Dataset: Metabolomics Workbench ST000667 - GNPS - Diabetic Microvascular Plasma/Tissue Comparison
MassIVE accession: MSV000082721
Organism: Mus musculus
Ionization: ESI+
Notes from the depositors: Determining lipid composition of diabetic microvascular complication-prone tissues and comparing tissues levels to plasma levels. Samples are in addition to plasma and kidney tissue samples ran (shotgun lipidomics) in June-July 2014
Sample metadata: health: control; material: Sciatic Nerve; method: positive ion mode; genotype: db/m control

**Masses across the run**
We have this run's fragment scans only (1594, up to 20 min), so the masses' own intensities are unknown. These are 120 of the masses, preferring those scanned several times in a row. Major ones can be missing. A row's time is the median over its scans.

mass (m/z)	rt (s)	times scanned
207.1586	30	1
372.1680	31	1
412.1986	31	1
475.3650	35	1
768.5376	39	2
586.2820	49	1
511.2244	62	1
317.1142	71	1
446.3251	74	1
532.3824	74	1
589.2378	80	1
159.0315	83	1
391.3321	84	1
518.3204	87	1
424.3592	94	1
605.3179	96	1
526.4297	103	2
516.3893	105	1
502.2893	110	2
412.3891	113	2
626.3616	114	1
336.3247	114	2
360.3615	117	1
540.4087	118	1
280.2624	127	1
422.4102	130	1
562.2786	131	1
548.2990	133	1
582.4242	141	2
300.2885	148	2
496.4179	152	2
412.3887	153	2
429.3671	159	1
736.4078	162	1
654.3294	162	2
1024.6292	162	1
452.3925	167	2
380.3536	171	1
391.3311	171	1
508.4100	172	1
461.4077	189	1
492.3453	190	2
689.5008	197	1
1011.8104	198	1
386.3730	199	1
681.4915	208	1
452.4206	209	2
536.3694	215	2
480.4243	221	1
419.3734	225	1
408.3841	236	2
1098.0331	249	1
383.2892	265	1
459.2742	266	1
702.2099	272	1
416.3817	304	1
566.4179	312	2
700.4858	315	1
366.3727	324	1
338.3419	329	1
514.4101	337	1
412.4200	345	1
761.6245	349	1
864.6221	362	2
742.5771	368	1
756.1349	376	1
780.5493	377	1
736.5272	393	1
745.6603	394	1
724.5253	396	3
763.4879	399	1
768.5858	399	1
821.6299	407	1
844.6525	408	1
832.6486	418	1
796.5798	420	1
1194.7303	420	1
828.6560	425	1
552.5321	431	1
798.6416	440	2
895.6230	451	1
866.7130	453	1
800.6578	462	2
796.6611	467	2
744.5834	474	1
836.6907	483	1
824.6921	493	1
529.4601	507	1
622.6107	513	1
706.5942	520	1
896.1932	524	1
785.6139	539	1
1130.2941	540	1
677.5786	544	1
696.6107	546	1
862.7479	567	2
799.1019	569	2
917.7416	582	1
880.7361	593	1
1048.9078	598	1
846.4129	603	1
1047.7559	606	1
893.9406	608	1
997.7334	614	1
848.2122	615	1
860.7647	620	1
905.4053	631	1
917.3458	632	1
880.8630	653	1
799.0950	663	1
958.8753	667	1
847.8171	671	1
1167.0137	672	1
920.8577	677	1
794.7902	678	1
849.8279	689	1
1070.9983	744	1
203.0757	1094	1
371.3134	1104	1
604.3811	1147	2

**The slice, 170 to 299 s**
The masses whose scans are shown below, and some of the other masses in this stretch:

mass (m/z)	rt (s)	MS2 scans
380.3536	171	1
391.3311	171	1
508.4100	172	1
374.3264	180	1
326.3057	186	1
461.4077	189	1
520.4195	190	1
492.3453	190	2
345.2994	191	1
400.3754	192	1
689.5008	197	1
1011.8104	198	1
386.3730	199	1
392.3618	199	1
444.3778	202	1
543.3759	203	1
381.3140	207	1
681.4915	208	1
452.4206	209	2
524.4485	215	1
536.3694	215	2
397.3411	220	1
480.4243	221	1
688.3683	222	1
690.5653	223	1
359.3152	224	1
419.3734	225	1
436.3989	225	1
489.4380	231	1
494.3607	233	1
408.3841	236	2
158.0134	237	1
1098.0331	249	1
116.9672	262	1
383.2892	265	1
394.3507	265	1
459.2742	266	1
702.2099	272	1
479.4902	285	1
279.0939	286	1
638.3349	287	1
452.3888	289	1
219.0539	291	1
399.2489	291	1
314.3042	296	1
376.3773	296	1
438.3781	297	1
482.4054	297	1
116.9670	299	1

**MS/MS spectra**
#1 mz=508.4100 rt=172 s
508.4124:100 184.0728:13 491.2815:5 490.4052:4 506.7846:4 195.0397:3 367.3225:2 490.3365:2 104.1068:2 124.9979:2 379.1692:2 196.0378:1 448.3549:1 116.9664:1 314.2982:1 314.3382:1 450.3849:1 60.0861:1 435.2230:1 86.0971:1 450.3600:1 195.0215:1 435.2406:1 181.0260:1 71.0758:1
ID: Ion formula probably C27H59NO5P+.

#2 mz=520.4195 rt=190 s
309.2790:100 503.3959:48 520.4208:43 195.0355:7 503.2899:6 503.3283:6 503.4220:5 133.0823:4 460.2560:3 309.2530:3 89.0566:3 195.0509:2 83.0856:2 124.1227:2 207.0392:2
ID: Mass differences fit NH3 to 503.3959. Ion C28H58NO7+, likely [M+NH4]+ of C28H54O7; structure open.

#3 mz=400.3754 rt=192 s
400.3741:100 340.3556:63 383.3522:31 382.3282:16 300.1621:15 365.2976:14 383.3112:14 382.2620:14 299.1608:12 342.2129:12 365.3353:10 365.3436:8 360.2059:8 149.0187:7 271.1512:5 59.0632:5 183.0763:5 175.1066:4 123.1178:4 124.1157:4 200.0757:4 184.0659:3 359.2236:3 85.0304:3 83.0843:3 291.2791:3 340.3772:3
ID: Mass differences fit NH3 to 383.3522, C2H4O2 to 340.3556. Fragments with one fitting formula: 123.1178 C9H15+. Candidate ion formulas, none certain: C24H50NO3+, score 0.60. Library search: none.

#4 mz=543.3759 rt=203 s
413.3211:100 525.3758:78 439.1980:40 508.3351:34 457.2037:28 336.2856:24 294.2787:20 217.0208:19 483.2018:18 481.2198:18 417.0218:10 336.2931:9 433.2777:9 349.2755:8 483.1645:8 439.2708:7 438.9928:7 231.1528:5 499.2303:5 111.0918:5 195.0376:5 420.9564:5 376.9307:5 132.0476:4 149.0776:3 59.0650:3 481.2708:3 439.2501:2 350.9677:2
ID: Ion formula probably C29H55N2O5S+.
Candidates for C29H54N2O5S [M+H]+, with the chance of each: CCCCCCCCC=CCCCCCCCC(=O)SCCNC(=O)CCNC(=O)C(O)C(C)(C)CO (in silico) 15%; something else 85%

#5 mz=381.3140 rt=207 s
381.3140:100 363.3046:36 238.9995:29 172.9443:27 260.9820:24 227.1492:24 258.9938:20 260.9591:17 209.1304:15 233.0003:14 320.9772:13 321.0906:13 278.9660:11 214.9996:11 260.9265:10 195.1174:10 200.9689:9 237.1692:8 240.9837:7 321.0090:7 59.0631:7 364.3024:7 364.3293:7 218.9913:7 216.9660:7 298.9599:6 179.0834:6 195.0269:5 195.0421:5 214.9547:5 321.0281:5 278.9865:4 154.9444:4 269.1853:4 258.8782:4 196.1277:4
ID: Mass differences fit H2O to 363.3046. Ion formula probably C27H41O+. Some main peaks are unassigned, so the spectrum may be mixed.

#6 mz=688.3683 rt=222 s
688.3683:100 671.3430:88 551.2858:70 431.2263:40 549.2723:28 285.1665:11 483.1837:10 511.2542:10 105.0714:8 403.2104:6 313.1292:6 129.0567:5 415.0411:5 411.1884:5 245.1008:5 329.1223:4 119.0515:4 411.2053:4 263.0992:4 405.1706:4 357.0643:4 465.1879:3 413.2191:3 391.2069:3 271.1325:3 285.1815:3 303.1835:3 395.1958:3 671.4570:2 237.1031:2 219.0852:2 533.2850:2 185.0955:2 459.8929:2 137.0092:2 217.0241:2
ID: Mass differences fit NH3 to 671.3430. Candidate ion formulas, none certain: C41H49F3N3O3+, score 0.10. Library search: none.

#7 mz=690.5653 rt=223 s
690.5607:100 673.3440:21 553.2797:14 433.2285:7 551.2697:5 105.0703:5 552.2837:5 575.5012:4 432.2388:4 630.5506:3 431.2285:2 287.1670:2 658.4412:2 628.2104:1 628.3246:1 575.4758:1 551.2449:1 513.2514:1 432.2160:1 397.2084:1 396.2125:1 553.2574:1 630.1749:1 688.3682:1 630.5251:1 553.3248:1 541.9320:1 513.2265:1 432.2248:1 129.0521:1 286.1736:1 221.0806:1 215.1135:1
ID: Mass differences fit C2H4O2 to 630.5506. Fragments with one fitting formula: 105.0703 C8H9+. No formula scored well. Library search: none.

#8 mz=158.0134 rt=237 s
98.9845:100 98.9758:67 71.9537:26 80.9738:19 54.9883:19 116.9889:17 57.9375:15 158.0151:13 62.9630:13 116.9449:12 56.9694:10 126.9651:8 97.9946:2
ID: Likely inorganic or metal-containing ion.

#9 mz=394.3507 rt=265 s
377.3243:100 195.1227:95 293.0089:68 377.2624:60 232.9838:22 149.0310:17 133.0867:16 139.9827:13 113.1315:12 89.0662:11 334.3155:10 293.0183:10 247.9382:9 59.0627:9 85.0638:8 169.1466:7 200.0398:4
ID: Mass differences fit NH3 to 377.3243. Fragments with one fitting formula: 133.0867 C6H13O3+. Possible markers: 133.0867 (polyethylene glycol unit). No formula scored well. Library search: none.

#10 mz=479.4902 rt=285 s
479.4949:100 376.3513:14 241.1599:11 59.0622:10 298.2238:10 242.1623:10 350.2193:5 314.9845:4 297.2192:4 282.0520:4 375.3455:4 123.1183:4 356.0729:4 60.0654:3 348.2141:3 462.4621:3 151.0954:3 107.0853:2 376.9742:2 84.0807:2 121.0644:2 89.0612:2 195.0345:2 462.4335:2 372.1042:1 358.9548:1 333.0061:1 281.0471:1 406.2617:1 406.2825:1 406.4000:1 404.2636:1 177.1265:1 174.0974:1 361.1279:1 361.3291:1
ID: Fragments with one fitting formula: 107.0853 C8H11+, 84.0807 C5H10N+. Possible markers: 84.0807 (lysine or pipecolate immonium). No formula scored well. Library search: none.

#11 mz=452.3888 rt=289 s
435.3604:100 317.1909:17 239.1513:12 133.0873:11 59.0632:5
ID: Candidate ion formulas, none certain: C31H50NO+, score 0.42. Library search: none.

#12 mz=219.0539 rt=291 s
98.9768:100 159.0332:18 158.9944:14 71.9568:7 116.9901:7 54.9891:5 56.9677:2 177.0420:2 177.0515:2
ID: Likely metal adduct ion.

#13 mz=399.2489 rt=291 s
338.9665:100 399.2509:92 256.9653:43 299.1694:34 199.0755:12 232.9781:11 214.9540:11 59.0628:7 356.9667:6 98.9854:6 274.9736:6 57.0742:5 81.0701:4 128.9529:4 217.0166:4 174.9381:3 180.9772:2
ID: Ion formula probably C18H40O7P+.

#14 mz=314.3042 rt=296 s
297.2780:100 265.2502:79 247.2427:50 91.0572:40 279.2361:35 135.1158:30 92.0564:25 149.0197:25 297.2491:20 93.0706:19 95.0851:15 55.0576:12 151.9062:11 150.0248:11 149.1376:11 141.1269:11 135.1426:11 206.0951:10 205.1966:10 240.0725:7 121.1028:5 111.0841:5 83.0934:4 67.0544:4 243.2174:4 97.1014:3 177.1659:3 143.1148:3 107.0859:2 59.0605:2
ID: Mass differences fit NH3 to 297.2780. Fragments with one fitting formula: 95.0851 C7H11+, 93.0706 C7H9+. No formula scored well. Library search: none.

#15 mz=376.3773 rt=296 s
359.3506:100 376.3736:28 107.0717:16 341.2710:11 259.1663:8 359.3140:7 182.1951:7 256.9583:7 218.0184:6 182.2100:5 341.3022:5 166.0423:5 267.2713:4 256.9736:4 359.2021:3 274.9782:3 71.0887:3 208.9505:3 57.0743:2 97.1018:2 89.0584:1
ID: [M+NH4]+ of C22H46O3; a weak lead is 2-(2-octadecoxyethoxy)ethanol, CCCCCCCCCCCCCCCCCCOCCOCCO or something close to it. A better scan would help confirm this.

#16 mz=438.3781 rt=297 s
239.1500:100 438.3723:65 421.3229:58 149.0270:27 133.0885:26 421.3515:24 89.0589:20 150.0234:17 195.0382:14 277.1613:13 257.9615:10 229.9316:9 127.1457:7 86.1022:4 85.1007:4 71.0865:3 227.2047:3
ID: Mass differences fit NH3 to 421.3515. Fragments with one fitting formula: 89.0589 C4H9O2+. Possible markers: 89.0589 (polyethylene glycol unit). No formula scored well. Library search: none.

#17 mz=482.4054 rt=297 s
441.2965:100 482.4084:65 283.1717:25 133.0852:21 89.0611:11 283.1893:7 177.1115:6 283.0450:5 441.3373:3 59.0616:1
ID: Ion formula probably C25H56NO7+. A better scan would help confirm this.

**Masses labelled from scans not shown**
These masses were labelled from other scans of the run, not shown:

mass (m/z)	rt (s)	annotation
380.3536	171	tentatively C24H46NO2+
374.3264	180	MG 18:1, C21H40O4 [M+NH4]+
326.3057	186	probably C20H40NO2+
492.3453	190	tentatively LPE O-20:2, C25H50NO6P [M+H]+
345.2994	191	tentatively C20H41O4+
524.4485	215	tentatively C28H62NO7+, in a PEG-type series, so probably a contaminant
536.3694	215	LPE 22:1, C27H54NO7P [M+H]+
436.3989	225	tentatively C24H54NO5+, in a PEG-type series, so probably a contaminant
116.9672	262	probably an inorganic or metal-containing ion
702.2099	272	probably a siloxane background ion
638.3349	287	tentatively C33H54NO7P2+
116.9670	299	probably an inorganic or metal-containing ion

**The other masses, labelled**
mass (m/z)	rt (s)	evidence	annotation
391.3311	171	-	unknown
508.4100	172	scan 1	tentatively C27H59NO5P+
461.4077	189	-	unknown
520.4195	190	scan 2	probably C28H54O7 [M+NH4]+
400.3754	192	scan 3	unknown
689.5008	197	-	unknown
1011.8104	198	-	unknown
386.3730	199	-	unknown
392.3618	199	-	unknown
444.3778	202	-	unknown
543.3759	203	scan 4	tentatively C29H55N2O5S+
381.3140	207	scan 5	tentatively C27H41O+ (the spectrum may be mixed)
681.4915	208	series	probably a PEG-type polymer or detergent, in a series 44.026 Da apart in neutral mass
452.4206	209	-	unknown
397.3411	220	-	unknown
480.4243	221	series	probably a PEG-type polymer or detergent, in a series 44.026 Da apart in neutral mass
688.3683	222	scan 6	unknown
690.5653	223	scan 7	unknown
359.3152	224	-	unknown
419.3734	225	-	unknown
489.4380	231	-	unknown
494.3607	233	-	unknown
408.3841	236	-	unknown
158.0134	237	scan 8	probably an inorganic or metal-containing ion
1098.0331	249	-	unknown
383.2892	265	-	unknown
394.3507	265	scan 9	unknown
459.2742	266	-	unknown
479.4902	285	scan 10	unknown
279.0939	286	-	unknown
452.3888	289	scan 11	unknown
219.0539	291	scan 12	probably a metal adduct ion
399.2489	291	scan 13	tentatively C18H40O7P+
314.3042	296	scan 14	unknown
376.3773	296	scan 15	tentatively 2-(2-octadecoxyethoxy)ethanol or an isomer, C22H46O3 [M+NH4]+, usually a lab contaminant
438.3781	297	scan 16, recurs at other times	unknown (perhaps background, or a peak's tail)
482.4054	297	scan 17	tentatively C25H56NO7+